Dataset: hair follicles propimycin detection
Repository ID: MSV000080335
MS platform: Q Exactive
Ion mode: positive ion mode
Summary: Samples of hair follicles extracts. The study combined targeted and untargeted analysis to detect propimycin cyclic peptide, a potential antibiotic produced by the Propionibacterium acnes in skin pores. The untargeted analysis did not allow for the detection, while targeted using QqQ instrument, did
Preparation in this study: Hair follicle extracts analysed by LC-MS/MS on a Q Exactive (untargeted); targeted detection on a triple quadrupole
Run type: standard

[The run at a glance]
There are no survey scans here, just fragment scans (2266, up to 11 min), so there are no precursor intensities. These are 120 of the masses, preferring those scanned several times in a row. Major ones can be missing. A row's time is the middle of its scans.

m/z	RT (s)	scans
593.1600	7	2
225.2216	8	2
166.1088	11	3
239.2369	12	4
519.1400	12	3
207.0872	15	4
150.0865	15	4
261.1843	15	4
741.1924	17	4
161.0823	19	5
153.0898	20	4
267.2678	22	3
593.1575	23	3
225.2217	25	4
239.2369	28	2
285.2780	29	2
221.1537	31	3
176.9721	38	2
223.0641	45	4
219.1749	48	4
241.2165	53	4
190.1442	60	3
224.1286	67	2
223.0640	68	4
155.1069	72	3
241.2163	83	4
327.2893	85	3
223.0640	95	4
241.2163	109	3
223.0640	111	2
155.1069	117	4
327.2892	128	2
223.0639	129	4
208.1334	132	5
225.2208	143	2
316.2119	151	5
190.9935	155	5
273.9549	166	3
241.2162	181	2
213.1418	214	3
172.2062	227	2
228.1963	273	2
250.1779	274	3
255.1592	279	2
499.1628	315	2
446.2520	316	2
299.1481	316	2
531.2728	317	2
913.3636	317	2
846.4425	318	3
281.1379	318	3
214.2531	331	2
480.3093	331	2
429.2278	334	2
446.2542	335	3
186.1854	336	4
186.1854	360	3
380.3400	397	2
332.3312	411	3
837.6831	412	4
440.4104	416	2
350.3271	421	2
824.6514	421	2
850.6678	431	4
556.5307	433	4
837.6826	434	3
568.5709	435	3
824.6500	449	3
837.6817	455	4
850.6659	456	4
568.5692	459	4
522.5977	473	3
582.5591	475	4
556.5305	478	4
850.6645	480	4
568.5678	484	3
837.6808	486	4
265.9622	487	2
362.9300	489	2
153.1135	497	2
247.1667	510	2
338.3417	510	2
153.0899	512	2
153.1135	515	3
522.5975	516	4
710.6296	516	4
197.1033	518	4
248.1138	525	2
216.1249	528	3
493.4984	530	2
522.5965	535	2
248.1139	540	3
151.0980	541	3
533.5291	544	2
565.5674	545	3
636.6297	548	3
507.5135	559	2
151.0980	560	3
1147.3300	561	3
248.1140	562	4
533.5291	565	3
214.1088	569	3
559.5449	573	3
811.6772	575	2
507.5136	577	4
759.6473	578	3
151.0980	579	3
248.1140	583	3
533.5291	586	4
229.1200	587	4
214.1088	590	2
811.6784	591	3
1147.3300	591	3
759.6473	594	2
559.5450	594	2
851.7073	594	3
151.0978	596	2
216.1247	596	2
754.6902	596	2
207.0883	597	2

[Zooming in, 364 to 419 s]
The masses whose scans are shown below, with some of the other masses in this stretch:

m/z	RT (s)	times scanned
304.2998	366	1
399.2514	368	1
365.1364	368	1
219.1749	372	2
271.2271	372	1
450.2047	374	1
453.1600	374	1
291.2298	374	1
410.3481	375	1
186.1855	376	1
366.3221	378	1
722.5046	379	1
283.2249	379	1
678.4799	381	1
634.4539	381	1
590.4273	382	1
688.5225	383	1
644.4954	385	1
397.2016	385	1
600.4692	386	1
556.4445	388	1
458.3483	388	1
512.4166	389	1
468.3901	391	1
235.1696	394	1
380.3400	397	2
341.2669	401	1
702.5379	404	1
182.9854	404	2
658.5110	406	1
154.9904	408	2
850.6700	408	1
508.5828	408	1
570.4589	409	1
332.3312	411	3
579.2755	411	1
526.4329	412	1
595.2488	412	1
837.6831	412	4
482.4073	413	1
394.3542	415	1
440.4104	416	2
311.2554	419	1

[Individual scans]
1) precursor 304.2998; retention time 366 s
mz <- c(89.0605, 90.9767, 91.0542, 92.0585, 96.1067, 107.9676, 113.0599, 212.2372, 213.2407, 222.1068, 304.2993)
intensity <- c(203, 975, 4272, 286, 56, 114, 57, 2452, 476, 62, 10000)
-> [M]+ of C21H38N; probably Benzododecinium, CCCCCCCCCCCC[N+](C)(C)Cc1ccccc1 or a near isomer. This scan alone may not settle the call. Estimated probability 0.80.
Peak assignments: 91.0542: C7H7+; 212.2372: C14H30N+; 304.2993: C21H38N+ precursor

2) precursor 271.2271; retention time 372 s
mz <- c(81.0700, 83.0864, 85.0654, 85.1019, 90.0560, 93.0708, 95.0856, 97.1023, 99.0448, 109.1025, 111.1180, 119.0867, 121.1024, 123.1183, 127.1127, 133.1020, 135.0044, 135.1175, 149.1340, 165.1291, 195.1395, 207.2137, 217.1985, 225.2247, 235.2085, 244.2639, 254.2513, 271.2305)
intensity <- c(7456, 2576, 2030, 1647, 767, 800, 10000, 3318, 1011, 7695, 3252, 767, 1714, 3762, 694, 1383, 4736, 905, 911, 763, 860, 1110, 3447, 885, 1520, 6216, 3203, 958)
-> Ion C16H31O3+, likely [M+H]+ of C16H30O3; structure open. Estimated probability 0.79.
Peak assignments: 81.0700: C6H9+; 83.0864: C6H11+; 85.0654: C5H9O+; 85.1019: C6H13+; 93.0708: C7H9+; 95.0856: C7H11+; 97.1023: C7H13+; 99.0448: C5H7O2+; 109.1025: C8H13+; 111.1180: C8H15+; 119.0867: C9H11+; 121.1024: C9H13+; 127.1127: C8H15O+; 133.1020: C10H13+; 135.1175: C10H15+

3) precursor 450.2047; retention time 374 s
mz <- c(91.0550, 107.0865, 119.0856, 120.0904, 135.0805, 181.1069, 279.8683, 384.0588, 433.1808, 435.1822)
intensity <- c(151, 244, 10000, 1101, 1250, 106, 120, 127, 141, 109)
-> Fragments with one fitting formula: 119.0856 C9H11+. Ranked ion formulas (unconfirmed): C22H32N3O5S+, score 0.26; C25H28N3O5+, score 0.11.

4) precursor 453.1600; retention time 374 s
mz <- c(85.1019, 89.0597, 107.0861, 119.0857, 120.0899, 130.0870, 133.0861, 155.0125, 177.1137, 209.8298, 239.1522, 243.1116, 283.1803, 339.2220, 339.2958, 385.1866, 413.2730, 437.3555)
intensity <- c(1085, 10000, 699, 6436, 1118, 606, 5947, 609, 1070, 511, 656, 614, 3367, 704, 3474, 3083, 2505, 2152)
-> Fragments with one fitting formula: 119.0857 C9H11+, 107.0861 C8H11+, 89.0597 C4H9O2+, 85.1019 C6H13+. Often a marker: 89.0597 (polyethylene glycol unit); isomers are possible.

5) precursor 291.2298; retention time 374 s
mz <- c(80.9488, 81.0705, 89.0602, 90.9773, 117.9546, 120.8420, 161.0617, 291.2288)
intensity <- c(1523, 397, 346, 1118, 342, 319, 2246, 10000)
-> The ion is C17H32NaO2+. Another ion of the same compound would help confirm this.

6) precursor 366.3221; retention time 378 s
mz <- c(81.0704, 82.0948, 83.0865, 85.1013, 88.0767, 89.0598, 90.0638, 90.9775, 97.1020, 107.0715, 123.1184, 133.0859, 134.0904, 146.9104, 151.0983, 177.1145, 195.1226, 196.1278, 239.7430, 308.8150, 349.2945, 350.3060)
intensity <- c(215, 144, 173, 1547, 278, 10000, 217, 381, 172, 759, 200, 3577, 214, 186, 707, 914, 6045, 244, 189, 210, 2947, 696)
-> Ion C19H44NO5+, likely [M+NH4]+ of C19H40O5; structure open. Estimated probability 0.99.
Peak assignments: 85.1013: C6H13+; 107.0715: C4H11O3+; 195.1226: C8H19O5+; 349.2945: C19H41O5+
Candidates for C19H40O5 [M+NH4]+, with the chance of each: 2-[2-[2-(2-undecoxyethoxy)ethoxy]ethoxy]ethanol, CCCCCCCCCCCOCCOCCOCCOCCO: 0.49; something else: 0.51

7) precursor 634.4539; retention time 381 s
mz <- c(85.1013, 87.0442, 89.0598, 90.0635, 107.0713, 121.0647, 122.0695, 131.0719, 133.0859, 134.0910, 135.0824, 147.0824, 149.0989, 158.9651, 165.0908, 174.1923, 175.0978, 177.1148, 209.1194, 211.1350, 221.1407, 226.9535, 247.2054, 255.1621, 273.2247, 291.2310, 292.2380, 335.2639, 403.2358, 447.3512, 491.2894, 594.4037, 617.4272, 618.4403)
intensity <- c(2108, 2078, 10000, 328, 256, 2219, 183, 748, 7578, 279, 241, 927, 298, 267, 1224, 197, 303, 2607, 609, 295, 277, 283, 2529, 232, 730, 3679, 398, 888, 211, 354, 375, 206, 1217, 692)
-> The ion is C33H64NO10+. Estimated probability 1.00. Class: Phenol ethers.
Peak assignments: 85.1013: C6H13+; 87.0442: C4H7O2+; 89.0598: C4H9O2+; 121.0647: C8H9O+; 133.0859: C6H13O3+; 165.0908: C10H13O2+; 247.2054: C17H27O+; 291.2310: C19H31O2+; 617.4272: C33H61O10+

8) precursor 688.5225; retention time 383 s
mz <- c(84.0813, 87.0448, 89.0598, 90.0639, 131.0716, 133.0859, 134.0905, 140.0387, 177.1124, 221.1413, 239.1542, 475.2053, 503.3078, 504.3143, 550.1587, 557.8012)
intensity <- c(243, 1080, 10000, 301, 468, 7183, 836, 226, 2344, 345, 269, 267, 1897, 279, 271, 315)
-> Ion C34H74NO12+, likely [M+NH4]+ of C34H70O12; structure open. Estimated probability 0.88.
Peak assignments: 87.0448: C4H7O2+; 89.0598: C4H9O2+; 131.0716: C6H11O3+; 133.0859: C6H13O3+; 177.1124: C8H17O4+; 503.3078: C22H47O12+
Candidates for C34H70O12 [M+NH4]+, with the chance of each: CCCCCCCCCCCCOCCOCCOCCOCCOCCOCCOCCOCCOCCOCCOCCO: 0.36; CCCCCCCCCCC(C)OCCOCCOCCOCCOCCOCCOCCOCCOCCOCCOCCO (in silico): 0.04; something else: 0.60

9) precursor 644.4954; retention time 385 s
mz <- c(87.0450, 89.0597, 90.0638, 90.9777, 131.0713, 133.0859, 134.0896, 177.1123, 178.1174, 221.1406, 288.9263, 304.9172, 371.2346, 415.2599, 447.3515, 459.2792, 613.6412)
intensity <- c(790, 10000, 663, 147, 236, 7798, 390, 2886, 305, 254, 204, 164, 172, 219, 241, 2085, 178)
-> Ion C32H70NO11+, likely [M+NH4]+ of C32H66O11; structure open. Estimated probability 0.90.
Peak assignments: 87.0450: C4H7O2+; 89.0597: C4H9O2+; 133.0859: C6H13O3+; 177.1123: C8H17O4+; 459.2792: C20H43O11+
Candidates for C32H66O11 [M+NH4]+, with the chance of each: CCCCCCCCCCCCOCCOCCOCCOCCOCCOCCOCCOCCOCCOCCO: 0.37; CC(C)CC(C)CC(CC(C)C)OCCOCCOCCOCCOCCOCCOCCOCCOCCOCCO: 0.06; CCCCCCCCCCC(C)OCCOCCOCCOCCOCCOCCOCCOCCOCCOCCO (in silico): 0.04; something else: 0.53

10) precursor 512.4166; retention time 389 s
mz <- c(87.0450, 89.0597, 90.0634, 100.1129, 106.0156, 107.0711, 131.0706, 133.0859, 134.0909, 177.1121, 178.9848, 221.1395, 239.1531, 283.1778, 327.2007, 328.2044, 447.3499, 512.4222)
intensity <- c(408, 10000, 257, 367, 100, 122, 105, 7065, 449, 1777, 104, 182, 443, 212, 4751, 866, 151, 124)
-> Ion C26H58NO8+, likely [M+NH4]+ of C26H54O8; structure open. Estimated probability 0.96.
Peak assignments: 87.0450: C4H7O2+; 89.0597: C4H9O2+; 133.0859: C6H13O3+; 177.1121: C8H17O4+; 327.2007: C14H31O8+

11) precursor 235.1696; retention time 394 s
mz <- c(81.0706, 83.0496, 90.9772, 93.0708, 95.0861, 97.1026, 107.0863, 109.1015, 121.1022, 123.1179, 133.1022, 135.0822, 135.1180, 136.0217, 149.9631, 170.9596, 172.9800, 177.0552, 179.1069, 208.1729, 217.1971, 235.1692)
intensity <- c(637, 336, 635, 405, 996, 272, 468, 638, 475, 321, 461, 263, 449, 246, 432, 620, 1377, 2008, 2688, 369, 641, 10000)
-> The ion is C15H23O2+. Estimated probability 0.92.
Peak assignments: 81.0706: C6H9+; 83.0496: C5H7O+; 93.0708: C7H9+; 95.0861: C7H11+; 107.0863: C8H11+; 109.1015: C8H13+; 121.1022: C9H13+; 123.1179: C9H15+; 133.1022: C10H13+; 135.1180: C10H15+; 179.1069: C11H15O2+; 235.1692: C15H23O2+ precursor
Candidates for C15H22O2 [M+H]+, with the chance of each: CC(C)=CCCC(C)=CCC1OC(=O)C=C1C: 0.05; Drimenin, CC1(C)CCCC2(C)C3C(=O)OCC3=CCC12: 0.05; C=C1CC(CC=C(C)CCC=C(C)C)C(=O)O1: 0.04; something else: 0.86

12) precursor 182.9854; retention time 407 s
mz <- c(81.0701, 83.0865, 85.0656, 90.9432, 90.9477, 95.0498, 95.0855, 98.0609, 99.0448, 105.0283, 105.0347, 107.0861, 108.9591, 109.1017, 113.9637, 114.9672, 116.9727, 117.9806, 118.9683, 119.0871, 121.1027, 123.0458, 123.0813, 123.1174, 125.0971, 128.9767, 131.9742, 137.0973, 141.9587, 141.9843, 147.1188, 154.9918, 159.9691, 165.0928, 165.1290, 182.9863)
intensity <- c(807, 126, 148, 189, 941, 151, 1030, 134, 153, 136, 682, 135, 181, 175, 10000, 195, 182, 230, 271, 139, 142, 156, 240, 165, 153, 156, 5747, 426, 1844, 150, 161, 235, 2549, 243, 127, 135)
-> Reads as inorganic or metal-containing ion. This scan alone may not settle the call. Estimated probability 0.78.

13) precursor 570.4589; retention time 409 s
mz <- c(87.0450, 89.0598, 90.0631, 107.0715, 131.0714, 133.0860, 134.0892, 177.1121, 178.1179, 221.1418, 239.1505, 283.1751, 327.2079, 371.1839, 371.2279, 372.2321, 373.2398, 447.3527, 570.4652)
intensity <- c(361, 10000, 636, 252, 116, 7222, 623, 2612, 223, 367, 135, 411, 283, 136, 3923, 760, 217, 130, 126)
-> Ion C29H64NO9+, likely [M+NH4]+ of C29H60O9; structure open. Estimated probability 0.96.
Peak assignments: 89.0598: C4H9O2+; 133.0860: C6H13O3+; 177.1121: C8H17O4+; 283.1751: C12H27O7+; 371.2279: C16H35O9+
Candidates for C29H60O9 [M+NH4]+, with the chance of each: CCCCCCCCCCCC(C)OCCOCCOCCOCCOCCOCCOCCOCCO: 0.26; CCCCCCCCCCCCCOCCOCCOCCOCCOCCOCCOCCOCCO: 0.14; CCCCCCCCCCC(CC)OCCOCCOCCOCCOCCOCCOCCOCCO (in silico): 0.04; CCCCCCC(CCCCCC)OCCOCCOCCOCCOCCOCCOCCOCCO (in silico): 0.03; something else: 0.53

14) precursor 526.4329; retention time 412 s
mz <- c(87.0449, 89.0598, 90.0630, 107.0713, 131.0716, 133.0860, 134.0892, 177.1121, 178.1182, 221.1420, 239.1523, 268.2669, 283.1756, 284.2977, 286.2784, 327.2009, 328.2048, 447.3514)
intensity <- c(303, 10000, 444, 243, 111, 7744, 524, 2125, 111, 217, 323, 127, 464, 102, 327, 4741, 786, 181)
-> Ion C27H60NO8+, likely [M+NH4]+ of C27H56O8; structure open. Estimated probability 0.99.
Peak assignments: 283.1756: C12H27O7+; 327.2009: C14H31O8+
Candidates for C27H56O8 [M+NH4]+, with the chance of each: CCCCCCCCCCCCCOCCOCCOCCOCCOCCOCCOCCO: 0.19; CCCCCCCCCCCC(C)OCCOCCOCCOCCOCCOCCOCCO (in silico): 0.10; something else: 0.71

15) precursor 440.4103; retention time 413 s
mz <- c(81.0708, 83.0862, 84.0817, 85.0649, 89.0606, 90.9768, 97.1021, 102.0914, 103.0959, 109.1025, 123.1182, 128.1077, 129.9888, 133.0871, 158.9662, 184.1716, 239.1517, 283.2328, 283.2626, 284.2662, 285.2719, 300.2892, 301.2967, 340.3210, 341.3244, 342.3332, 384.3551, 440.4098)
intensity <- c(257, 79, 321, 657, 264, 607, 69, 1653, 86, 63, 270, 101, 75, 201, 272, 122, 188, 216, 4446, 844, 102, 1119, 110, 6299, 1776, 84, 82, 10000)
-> Ion C27H54NO3+, likely [M+H]+ of C27H53NO3; structure open. Estimated probability 0.94.
Peak assignments: 81.0708: C6H9+; 84.0817: C5H10N+; 85.0649: C5H9O+; 102.0914: C5H12NO+; 123.1182: C9H15+; 283.2626: C18H35O2+; 300.2892: C18H38NO2+; 340.3210: C21H42NO2+; 440.4098: C27H54NO3+ precursor
Candidates for C27H53NO3 [M+H]+, with the chance of each: CCCCCCCCCCCCCCCC(=O)OCCN1C(C)(C)CC(O)CC1(C)C (in silico): 0.20; something else: 0.80

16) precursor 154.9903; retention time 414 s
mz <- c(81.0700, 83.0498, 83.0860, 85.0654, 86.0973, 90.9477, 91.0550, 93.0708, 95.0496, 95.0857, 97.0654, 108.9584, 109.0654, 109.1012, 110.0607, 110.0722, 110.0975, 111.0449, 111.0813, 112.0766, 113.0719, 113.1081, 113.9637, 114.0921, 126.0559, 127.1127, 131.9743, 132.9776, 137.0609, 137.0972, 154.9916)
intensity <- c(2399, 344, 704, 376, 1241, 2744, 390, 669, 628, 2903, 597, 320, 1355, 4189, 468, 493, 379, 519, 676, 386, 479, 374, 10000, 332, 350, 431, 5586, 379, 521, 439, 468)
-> Likely iron adduct ion: FeC4H7N2O+. Estimated probability 0.92.

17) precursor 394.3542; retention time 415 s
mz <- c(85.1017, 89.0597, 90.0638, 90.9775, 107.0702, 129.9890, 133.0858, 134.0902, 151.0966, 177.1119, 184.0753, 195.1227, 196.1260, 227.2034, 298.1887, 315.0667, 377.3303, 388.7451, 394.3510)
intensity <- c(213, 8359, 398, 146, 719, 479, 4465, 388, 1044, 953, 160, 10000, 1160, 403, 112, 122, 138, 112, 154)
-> Ion C21H48NO5+, likely [M+NH4]+ of C21H44O5; structure open. Estimated probability 0.98.
Peak assignments: 107.0702: C4H11O3+; 151.0966: C6H15O4+; 195.1227: C8H19O5+; 394.3510: C21H48NO5+ precursor
Candidates for C21H44O5 [M+NH4]+, with the chance of each: 2-[2-[2-(2-tridecoxyethoxy)ethoxy]ethoxy]ethanol, CCCCCCCCCCCCCOCCOCCOCCOCCO: 0.13; 2-[2-[2-(2-tridecan-7-yloxyethoxy)ethoxy]ethoxy]ethanol, CCCCCCC(CCCCCC)OCCOCCOCCOCCO: 0.06; CCCCCCCCCCCC(C)OCCOCCOCCOCCO (in silico): 0.04; something else: 0.77

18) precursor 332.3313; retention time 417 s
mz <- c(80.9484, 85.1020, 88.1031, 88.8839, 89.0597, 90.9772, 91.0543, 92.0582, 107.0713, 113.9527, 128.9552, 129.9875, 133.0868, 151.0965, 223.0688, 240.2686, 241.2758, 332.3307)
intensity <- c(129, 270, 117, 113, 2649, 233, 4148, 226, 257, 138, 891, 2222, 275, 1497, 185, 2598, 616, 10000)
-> [M]+ of C23H42N: Benzyl-dimethyl-tetradecylammonium, CCCCCCCCCCCCCC[N+](C)(C)Cc1ccccc1, or an isomer much like it. Estimated probability 0.91.
Peak assignments: 85.1020: C6H13+; 91.0543: C7H7+; 240.2686: C16H34N+; 332.3307: C23H42N+ precursor

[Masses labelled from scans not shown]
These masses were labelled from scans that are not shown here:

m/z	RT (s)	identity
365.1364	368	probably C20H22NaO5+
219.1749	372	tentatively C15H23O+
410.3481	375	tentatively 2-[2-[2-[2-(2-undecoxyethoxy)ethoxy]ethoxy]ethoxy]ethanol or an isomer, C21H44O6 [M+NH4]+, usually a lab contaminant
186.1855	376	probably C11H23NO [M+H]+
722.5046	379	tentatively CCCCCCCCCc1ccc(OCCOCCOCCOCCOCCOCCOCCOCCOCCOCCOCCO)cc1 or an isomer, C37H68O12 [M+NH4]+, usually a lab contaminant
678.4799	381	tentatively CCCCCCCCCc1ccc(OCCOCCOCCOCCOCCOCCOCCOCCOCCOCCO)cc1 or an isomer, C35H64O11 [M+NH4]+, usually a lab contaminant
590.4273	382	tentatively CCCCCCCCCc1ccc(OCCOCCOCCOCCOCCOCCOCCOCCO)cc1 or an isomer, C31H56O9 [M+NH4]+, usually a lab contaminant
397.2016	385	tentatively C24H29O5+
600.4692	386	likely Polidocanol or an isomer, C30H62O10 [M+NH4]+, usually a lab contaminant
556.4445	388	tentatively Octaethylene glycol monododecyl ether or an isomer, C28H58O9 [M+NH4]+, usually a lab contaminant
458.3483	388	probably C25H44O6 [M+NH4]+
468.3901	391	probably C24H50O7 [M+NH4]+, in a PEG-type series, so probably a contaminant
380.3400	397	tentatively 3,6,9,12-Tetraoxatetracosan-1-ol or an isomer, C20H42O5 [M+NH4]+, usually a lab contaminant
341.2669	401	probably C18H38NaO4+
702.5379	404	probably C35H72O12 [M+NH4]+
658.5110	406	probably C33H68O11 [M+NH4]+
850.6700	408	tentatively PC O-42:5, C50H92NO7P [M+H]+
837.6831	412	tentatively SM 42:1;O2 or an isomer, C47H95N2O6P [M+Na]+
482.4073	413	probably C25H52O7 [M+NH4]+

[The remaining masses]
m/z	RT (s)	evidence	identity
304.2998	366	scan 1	likely Benzododecinium or an isomer, C21H38N [M]+, usually a lab contaminant
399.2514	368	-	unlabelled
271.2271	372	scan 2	probably C16H30O3 [M+H]+
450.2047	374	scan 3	unlabelled
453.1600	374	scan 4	unlabelled
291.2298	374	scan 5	probably C17H32NaO2+
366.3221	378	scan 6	probably C19H40O5 [M+NH4]+
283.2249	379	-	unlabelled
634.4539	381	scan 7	C33H64NO10+, in a PEG-type series, so probably a contaminant
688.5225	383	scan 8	probably C34H70O12 [M+NH4]+, in a PEG-type series, so probably a contaminant
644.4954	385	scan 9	probably C32H66O11 [M+NH4]+, in a PEG-type series, so probably a contaminant
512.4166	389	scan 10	probably C26H54O8 [M+NH4]+, in a PEG-type series, so probably a contaminant
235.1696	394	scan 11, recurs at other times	C15H23O2+ (perhaps background, or a peak's tail)
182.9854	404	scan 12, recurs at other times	probably an inorganic or metal-containing ion (perhaps background, or a peak's tail)
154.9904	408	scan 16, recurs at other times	probably an iron adduct ion (perhaps background, or a peak's tail)
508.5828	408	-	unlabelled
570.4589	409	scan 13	probably C29H60O9 [M+NH4]+
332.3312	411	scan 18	Benzyl-dimethyl-tetradecylammonium or an isomer, C23H42N [M]+, usually a lab contaminant
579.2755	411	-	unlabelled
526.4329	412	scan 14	probably C27H56O8 [M+NH4]+
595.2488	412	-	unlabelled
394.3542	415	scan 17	probably C21H44O5 [M+NH4]+
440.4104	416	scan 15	probably C27H53NO3 [M+H]+
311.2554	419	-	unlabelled